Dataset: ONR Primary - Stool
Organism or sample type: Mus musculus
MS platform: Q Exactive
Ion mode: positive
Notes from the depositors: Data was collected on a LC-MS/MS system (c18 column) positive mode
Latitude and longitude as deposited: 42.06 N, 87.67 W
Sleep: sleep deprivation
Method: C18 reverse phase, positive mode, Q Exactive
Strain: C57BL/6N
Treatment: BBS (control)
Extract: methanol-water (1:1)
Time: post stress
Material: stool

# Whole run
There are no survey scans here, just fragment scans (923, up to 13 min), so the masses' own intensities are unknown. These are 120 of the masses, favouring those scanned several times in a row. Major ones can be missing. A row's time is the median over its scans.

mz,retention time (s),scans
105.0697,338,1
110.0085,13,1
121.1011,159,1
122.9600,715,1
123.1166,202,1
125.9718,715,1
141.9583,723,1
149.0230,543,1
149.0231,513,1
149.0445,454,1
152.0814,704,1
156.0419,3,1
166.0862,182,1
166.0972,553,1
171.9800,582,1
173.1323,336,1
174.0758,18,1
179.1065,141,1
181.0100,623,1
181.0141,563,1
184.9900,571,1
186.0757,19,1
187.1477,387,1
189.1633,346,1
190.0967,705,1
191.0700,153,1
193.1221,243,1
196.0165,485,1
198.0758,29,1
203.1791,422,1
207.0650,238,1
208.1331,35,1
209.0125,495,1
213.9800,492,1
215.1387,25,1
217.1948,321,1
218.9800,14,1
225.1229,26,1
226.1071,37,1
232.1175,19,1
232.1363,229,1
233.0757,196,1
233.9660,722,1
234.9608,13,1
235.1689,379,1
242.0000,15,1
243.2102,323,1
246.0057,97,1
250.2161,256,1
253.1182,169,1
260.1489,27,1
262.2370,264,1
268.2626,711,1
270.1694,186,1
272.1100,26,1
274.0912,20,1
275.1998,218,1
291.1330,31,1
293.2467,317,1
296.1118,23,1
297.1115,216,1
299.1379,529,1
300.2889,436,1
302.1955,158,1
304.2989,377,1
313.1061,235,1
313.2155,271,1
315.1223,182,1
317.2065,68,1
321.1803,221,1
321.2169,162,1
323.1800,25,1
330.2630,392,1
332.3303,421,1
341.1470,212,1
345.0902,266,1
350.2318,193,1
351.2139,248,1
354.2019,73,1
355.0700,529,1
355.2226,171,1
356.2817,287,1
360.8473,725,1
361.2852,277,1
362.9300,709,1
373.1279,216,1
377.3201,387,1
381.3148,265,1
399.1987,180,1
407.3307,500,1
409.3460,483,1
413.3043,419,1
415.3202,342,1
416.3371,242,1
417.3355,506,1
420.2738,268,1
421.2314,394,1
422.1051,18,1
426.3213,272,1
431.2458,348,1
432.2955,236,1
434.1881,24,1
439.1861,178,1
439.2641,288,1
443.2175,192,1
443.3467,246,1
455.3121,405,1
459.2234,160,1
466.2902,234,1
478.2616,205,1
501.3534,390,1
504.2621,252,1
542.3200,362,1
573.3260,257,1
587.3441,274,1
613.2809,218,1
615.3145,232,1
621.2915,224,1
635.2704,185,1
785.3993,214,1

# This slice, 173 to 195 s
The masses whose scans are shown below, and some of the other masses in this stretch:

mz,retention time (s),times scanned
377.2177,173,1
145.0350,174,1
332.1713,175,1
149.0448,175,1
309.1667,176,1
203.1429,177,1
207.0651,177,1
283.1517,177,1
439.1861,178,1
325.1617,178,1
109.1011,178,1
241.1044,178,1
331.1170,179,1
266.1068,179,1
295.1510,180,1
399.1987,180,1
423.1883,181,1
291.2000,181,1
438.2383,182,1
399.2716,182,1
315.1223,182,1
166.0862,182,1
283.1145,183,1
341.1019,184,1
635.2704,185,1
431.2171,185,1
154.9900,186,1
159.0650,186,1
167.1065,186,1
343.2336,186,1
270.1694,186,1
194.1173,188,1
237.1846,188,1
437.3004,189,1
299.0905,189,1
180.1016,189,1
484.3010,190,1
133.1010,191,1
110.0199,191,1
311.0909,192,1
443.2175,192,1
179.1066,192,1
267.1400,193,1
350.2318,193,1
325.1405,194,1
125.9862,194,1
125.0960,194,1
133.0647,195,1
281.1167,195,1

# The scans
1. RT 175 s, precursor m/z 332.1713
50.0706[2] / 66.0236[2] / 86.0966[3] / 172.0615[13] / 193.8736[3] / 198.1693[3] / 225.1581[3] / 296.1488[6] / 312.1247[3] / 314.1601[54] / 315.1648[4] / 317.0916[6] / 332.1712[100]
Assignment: Losses from the precursor: H2O to 314.1601. Fragments with one fitting formula: 172.0615 C8H6N5+, 86.0966 C5H12N+. Tentative formulas, best first: C16H22N5O3+ 0.38. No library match.

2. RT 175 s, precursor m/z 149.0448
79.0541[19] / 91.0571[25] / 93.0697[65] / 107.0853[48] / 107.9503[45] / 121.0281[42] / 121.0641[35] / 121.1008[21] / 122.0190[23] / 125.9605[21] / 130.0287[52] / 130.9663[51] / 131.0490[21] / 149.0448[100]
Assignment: Fragments with one fitting formula: 79.0541 C6H7+. Formula: undetermined. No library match.

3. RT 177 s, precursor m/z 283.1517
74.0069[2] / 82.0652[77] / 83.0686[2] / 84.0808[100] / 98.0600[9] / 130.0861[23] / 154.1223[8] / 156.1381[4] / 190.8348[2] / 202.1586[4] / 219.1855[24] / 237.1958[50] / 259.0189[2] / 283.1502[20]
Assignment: Fragments with one fitting formula: 154.1223 C9H16NO+, 130.0861 C6H12NO2+, 98.0600 C5H8NO+, 84.0808 C5H10N+, 82.0652 C5H8N+. Formula: undetermined. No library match.

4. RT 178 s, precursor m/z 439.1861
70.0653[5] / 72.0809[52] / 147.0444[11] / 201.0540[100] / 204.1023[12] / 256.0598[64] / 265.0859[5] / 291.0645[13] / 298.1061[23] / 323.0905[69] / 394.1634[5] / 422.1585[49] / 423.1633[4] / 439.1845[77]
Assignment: Ion C24H27N2O6+, likely [M+H]+ of C24H26N2O6; structure open. Confidence 0.86.
Assigned peaks: 70.0653 C4H8N+; 72.0809 C4H10N+; 147.0444 C9H7O2+; 201.0540 C12H9O3+; 204.1023 C12H14NO2+; 256.0598 C14H10NO4+; 265.0859 C17H13O3+; 291.0645 C18H11O4+; 298.1061 C17H16NO4+; 323.0905 C19H15O5+; 394.1634 C23H24NO5+ (loss of CH3NO); 422.1585 C24H24NO6+ (loss of NH3); 439.1845 precursor

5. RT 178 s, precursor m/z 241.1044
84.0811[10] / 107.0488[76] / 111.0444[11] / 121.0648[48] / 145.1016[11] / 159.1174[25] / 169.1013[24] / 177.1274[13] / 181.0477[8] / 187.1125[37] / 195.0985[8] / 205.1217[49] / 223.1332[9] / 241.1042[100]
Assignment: Losses from the precursor: CH2O2 to 195.0985. Fragments with one fitting formula: 169.1013 C13H13+, 84.0811 C5H10N+. Formula: undetermined. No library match.

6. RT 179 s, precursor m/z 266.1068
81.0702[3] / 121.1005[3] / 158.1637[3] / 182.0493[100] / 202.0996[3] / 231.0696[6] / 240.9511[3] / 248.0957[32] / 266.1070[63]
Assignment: [M+H]+ of C11H15N5OS, probably CSc1nc(NCC=C(C)CO)c2[nH]cnc2n1. Confidence 0.79. Class: Imidazopyrimidines.
Assigned peaks: 182.0493 C6H8N5S+ (*Nc1nc(SC)nc2nc[nH]c12); 231.0696 C11H11N4S+ (loss of H2O + NH3); 248.0957 C11H14N5S+ (loss of H2O); 266.1070 precursor
Possible structures for C11H15N5OS [M+H]+ (probability): CSc1nc(NCC=C(C)CO)c2[nH]cnc2n1, p=0.79; not listed, p=0.21

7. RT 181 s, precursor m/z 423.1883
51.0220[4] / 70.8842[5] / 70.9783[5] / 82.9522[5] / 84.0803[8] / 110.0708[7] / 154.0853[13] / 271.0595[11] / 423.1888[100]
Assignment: Ion C22H28N2NaO5+, likely [M+Na]+ of C22H28N2O5; structure open. Another ion of the same compound would help confirm this. Confidence 0.84.
Assigned peaks: 51.0220 C4H3+; 84.0803 C5H10N+; 154.0853 C8H12NO2+; 271.0595 C15H11O5+; 423.1888 precursor

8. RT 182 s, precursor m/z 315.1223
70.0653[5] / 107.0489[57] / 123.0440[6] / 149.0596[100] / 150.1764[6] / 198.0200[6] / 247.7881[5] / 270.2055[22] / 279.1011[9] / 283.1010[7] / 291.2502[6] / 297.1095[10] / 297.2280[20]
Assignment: Ion C18H19O5+, likely [M+H]+ of C18H18O5; structure open. Confidence 0.94. Class: Furanoid lignans.
Assigned peaks: 107.0489 C7H7O+; 123.0440 C7H7O2+; 149.0596 C9H9O2+; 279.1011 C18H15O3+ (loss of 2 H2O)
Possible structures for C18H18O5 [M+H]+ (probability): 4'-Hydroxyenterolactone, O=C1OCC(Cc2ccc(O)c(O)c2)C1Cc1cccc(O)c1, p=0.06; 2'-Hydroxyenterolactone, O=C1OCC(Cc2cccc(O)c2O)C1Cc1cccc(O)c1, p=0.05; 5-Hydroxyenterolactone, O=C1OCC(Cc2cccc(O)c2)C1Cc1cc(O)cc(O)c1, p=0.05; 6'-Hydroxyenterolactone, O=C1OCC(Cc2cc(O)ccc2O)C1Cc1cccc(O)c1, p=0.04; not listed, p=0.80

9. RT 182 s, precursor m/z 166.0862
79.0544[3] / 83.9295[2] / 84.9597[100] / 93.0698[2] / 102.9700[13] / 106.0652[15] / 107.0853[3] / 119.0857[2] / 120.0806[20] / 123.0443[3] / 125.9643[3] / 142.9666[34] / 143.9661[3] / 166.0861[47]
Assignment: Composition C9H12NO2+; not identified further. Some main peaks are unassigned, so the spectrum may be mixed.

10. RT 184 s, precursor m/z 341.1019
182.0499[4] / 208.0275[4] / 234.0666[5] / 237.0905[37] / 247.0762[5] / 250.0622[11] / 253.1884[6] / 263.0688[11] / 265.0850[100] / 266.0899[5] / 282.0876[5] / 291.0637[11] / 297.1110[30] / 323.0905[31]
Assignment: Ion C19H17O6+, likely [M+H]+ of C19H16O6; structure open. Confidence 0.96.
Assigned peaks: 237.0905 C16H13O2+; 250.0622 C16H10O3+•; 263.0688 C17H11O3+ (loss of C2H6O3); 265.0850 C17H13O3+ (loss of C2H4O3); 291.0637 C18H11O4+; 297.1110 C18H17O4+ (loss of CO2); 323.0905 C19H15O5+ (loss of H2O)

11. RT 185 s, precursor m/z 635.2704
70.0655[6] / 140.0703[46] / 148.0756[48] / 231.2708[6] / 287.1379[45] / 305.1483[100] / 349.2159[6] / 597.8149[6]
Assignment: Ion C31H41N2O12+, likely [M+H]+ of C31H40N2O12; structure open. What was isolated is the M+2 isotope of that ion. Confidence 0.74.

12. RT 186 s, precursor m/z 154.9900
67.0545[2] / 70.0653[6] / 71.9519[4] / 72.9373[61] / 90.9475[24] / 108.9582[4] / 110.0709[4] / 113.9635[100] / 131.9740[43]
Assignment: Likely inorganic or metal-containing ion. Confidence 0.80.

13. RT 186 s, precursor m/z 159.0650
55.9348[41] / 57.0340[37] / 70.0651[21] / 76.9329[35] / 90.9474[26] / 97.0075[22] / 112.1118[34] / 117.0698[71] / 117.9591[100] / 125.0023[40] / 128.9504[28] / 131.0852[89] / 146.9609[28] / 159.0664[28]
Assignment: Fragments with one fitting formula: 57.0340 C3H5O+. Formula: undetermined. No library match.

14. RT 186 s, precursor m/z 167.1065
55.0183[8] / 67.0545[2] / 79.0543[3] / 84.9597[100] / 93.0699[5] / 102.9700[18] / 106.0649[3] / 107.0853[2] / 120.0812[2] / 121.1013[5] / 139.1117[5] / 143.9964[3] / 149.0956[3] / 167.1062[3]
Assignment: Composition C10H15O2+; not identified further. Some main peaks are unassigned, so the spectrum may be mixed.

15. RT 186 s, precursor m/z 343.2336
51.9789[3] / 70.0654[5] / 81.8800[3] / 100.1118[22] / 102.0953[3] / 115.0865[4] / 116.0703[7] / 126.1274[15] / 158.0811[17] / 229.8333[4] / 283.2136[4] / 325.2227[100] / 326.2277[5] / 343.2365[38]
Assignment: Level 4: C16H30N4O4 | [M+H]+.
Assigned peaks: 70.0654 C4H8N+; 100.1118 C6H14N+; 115.0865 C5H11N2O+; 116.0703 C5H10NO2+; 126.1274 C8H16N+; 158.0811 C7H12NO3+; 325.2227 C16H29N4O3+ (loss of H2O); 343.2365 precursor

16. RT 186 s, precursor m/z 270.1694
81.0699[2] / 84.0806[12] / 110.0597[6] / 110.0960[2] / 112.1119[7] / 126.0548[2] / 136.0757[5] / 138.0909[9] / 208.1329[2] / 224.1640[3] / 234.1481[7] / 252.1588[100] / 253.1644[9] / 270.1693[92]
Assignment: Composition C14H24NO4+; not identified further. Confidence 1.00.
Assigned peaks: 84.0806 C5H10N+; 110.0597 C6H8NO+; 112.1119 C7H14N+; 136.0757 C8H10NO+; 138.0909 C8H12NO+; 234.1481 C14H20NO2+ (loss of 2 H2O); 252.1588 C14H22NO3+ (loss of H2O); 270.1693 precursor
Possible structures for C14H23NO4 [M+H]+ (probability): O=C(O)CCCCCCCC(=O)C=CC=NCCO, p=0.14; CCCCCCCC(O)=C1C(=O)C(CCO)N=C1O (in silico), p=0.03; not listed, p=0.83

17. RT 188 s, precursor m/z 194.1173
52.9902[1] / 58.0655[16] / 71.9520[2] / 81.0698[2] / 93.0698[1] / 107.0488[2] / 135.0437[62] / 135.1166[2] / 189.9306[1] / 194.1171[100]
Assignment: [M]+ of C11H16NO2; a weak lead is (4-carboxyphenyl)methyl-trimethylazanium, C[N+](C)(C)Cc1ccc(C(=O)O)cc1 or something close to it. Confidence 0.52.
Assigned peaks: 58.0655 C3H8N+; 135.0437 C8H7O2+ (loss of C3H9N); 194.1171 precursor
Possible structures for C11H16NO2 [M]+ (probability): (4-carboxyphenyl)methyl-trimethylazanium, C[N+](C)(C)Cc1ccc(C(=O)O)cc1, p=0.50; (3-carboxyphenyl)methyl-trimethylazanium, C[N+](C)(C)Cc1cccc(C(=O)O)c1, p=0.06; not listed, p=0.44

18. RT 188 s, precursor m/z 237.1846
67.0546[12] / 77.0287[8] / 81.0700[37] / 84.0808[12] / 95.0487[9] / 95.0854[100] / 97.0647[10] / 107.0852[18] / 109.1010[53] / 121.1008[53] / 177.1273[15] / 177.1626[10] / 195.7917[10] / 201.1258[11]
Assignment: Fragments with one fitting formula: 121.1008 C9H13+, 109.1010 C8H13+, 107.0852 C8H11+, 97.0647 C6H9O+, 95.0854 C7H11+, 81.0700 C6H9+, 67.0546 C5H7+. Formula: undetermined. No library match.

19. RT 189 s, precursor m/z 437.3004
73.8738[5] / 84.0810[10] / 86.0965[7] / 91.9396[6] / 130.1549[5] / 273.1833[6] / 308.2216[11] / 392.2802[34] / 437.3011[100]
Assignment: Losses from the precursor: CH3NO to 392.2802. Tentative formulas, best first: C24H41N2O5+ 0.82. If right, neutral C24H40N2O5, [M+H]+. Under C24H41N2O5+: assigned ions: 392.2802 C23H38NO4+, 308.2216 C18H30NO3+, 273.1833 C18H25O2+, 86.0965 C5H12N+, 84.0810 C5H10N+. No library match.

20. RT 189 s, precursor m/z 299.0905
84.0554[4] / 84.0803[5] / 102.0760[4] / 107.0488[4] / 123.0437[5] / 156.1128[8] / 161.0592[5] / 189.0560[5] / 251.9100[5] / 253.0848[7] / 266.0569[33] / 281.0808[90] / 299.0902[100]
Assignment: Ion C17H15O5+, likely [M+H]+ of C17H14O5; structure open. Confidence 0.89.
Assigned peaks: 107.0488 C7H7O+; 123.0437 C7H7O2+; 161.0592 C10H9O2+; 253.0848 C16H13O3+ (loss of CH2O2); 266.0569 C16H10O4+•; 281.0808 C17H13O4+ (loss of H2O); 299.0902 precursor

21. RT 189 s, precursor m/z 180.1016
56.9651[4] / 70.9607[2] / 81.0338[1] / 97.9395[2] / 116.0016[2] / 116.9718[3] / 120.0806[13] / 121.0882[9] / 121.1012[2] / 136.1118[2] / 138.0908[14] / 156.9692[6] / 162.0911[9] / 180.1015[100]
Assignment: Composition C10H14NO2+; not identified further. Confidence 0.99.
Assigned peaks: 81.0338 C5H5O+ (loss of C5H9NO); 120.0806 C8H10N+ (loss of C2H4O2); 121.0882 C8H11N+•; 121.1012 C9H13+ (loss of CHNO2); 136.1118 C9H14N+ (loss of CO2); 138.0908 C8H12NO+ (loss of C2H2O); 162.0911 C10H12NO+ (loss of H2O); 180.1015 precursor

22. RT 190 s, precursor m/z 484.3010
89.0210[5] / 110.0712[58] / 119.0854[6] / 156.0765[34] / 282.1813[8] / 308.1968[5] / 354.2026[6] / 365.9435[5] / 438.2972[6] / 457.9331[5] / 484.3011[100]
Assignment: Ion C24H42N3O7+, likely [M+H]+ of C24H41N3O7; structure open. Confidence 0.80. Class: Carboxylic acids and derivatives.
Assigned peaks: 110.0712 C5H8N3+; 119.0854 C9H11+; 156.0765 C6H10N3O2+; 282.1813 C14H24N3O3+; 308.1968 C16H26N3O3+; 354.2026 C17H28N3O5+; 438.2972 C23H40N3O5+ (loss of CH2O2); 484.3011 precursor
Possible structures for C24H41N3O7 [M+H]+ (probability): CC(CCCCCCCCCC(=O)NC(Cc1cnc[nH]1)C(=O)O)OC1OC(C)C(O)CC1O (in silico), p=0.11; not listed, p=0.89

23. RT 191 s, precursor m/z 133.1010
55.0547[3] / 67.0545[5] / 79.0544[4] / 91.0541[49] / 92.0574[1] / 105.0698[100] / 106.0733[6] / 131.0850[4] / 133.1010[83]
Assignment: Composition C10H13+; not identified further. Confidence 1.00.
Assigned peaks: 67.0545 C5H7+ (loss of C5H6); 79.0544 C6H7+ (loss of C4H6); 91.0541 C7H7+ (loss of C3H6); 105.0698 C8H9+ (loss of C2H4); 133.1010 precursor

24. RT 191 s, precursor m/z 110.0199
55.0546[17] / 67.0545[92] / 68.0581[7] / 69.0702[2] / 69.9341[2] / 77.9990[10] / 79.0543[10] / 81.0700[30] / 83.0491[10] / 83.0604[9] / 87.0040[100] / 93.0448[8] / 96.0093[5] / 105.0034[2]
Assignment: Likely inorganic or metal-containing ion. This scan alone may not settle the call. Confidence 0.90.

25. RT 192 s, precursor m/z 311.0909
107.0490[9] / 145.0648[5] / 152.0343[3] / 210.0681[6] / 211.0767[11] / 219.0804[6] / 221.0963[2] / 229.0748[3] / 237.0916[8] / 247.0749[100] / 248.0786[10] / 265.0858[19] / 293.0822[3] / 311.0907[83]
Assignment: Ion C18H15O5+, likely [M+H]+ of C18H14O5; structure open. Confidence 0.97.
Assigned peaks: 107.0490 C7H7O+; 145.0648 C10H9O+; 219.0804 C16H11O+ (loss of C2H4O4); 237.0916 C16H13O2+ (loss of C2H2O3); 247.0749 C17H11O2+ (loss of CH2O2 + H2O); 265.0858 C17H13O3+ (loss of CH2O2); 311.0907 precursor

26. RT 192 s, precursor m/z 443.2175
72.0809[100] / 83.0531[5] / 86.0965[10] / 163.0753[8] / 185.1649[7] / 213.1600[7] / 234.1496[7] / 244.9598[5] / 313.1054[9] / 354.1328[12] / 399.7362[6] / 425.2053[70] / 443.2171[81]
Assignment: Composition C24H31N2O6+; not identified further. Confidence 0.95.
Assigned peaks: 72.0809 C4H10N+; 86.0965 C5H12N+; 163.0753 C10H11O2+; 185.1649 C10H21N2O+; 213.1600 C11H21N2O2+; 234.1496 C14H20NO2+; 313.1054 C18H17O5+; 354.1328 C20H20NO5+ (loss of C4H11NO); 425.2053 C24H29N2O5+ (loss of H2O); 443.2171 precursor

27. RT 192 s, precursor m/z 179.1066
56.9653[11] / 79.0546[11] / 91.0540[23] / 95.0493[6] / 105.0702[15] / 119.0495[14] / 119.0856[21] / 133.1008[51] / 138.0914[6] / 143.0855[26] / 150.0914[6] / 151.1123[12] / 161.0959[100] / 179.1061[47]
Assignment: Ion C11H15O2+, likely [M+H]+ of C11H14O2; structure open. Confidence 0.80.
Assigned peaks: 79.0546 C6H7+; 91.0540 C7H7+ (loss of C4H8O2); 95.0493 C6H7O+ (loss of C5H8O); 105.0702 C8H9+ (loss of C3H6O2); 119.0495 C8H7O+ (loss of C3H8O); 119.0856 C9H11+ (loss of C2H4O2); 133.1008 C10H13+ (loss of CH2O2); 143.0855 C11H11+ (loss of 2 H2O); 151.1123 C10H15O+ (loss of CO); 161.0959 C11H13O+ (loss of H2O); 179.1061 precursor

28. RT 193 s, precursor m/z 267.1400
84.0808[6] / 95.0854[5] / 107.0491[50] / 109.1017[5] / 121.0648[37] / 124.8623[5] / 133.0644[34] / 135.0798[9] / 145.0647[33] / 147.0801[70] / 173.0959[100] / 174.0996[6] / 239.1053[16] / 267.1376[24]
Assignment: Fragments with one fitting formula: 121.0648 C8H9O+, 107.0491 C7H7O+. Tentative formulas, best first: C15H23O2S+ 0.39. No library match.

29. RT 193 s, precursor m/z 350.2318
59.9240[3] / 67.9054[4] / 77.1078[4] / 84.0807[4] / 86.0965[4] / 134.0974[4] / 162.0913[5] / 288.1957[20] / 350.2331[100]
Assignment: Ion formula probably C20H32NO4+. Confidence 0.89.
Assigned peaks: 84.0807 C5H10N+; 86.0965 C5H12N+; 162.0913 C10H12NO+; 288.1957 C18H26NO2+ (loss of C2H6O2); 350.2331 precursor
Possible structures for C20H31NO4 [M+H]+ (probability): Cc1ccc(OCCN2CCC3(CC2)C(O)CC3OCCO)cc1C, p=0.09; CC=C1CC(CCO)=CN(CCO)C1=CC=C(C)C=CCOCCO, p=0.05; not listed, p=0.86

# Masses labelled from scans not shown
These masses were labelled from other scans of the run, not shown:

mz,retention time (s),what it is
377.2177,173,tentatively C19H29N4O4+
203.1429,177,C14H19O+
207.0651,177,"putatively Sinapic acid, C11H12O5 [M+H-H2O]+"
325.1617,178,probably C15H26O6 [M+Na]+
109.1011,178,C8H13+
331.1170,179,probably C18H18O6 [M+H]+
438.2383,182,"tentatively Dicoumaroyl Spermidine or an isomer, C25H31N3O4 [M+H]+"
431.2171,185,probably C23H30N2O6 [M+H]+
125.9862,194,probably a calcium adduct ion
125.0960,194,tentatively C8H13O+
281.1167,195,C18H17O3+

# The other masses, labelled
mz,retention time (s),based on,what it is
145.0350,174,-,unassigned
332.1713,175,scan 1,unassigned
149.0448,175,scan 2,unassigned
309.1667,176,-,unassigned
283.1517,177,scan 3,unassigned
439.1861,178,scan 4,probably C24H26N2O6 [M+H]+
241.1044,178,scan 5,unassigned
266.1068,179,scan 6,"likely CSc1nc(NCC=C(C)CO)c2[nH]cnc2n1, C11H15N5OS [M+H]+"
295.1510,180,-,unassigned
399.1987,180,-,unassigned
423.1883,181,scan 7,probably C22H28N2O5 [M+Na]+
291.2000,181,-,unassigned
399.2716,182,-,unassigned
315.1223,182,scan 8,probably C18H18O5 [M+H]+
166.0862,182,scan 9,probably C9H12NO2+ (the spectrum may be mixed)
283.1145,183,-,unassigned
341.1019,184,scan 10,probably C19H16O6 [M+H]+
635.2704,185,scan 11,perhaps an isotope peak of C31H41N2O12+
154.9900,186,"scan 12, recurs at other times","probably an inorganic or metal-containing ion (perhaps background, or a peak's tail)"
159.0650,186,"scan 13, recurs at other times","unassigned (perhaps background, or a peak's tail)"
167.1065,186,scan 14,probably C10H15O2+ (the spectrum may be mixed)
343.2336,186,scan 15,probably C16H30N4O4 [M+H]+
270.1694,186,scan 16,C14H24NO4+
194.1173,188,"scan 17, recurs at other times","tentatively (4-carboxyphenyl)methyl-trimethylazanium or an isomer, C11H16NO2 [M]+, usually a lab contaminant (perhaps background, or a peak's tail)"
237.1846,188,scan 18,unassigned
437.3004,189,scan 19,unassigned
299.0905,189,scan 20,probably C17H14O5 [M+H]+
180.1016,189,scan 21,C10H14NO2+
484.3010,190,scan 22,probably C24H41N3O7 [M+H]+
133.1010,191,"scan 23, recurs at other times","C10H13+ (perhaps background, or a peak's tail)"
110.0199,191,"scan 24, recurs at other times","probably an inorganic or metal-containing ion (perhaps background, or a peak's tail)"
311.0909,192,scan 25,probably C18H14O5 [M+H]+
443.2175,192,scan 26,C24H31N2O6+
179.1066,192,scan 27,probably C11H14O2 [M+H]+
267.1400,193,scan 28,unassigned
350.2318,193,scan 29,tentatively C20H32NO4+
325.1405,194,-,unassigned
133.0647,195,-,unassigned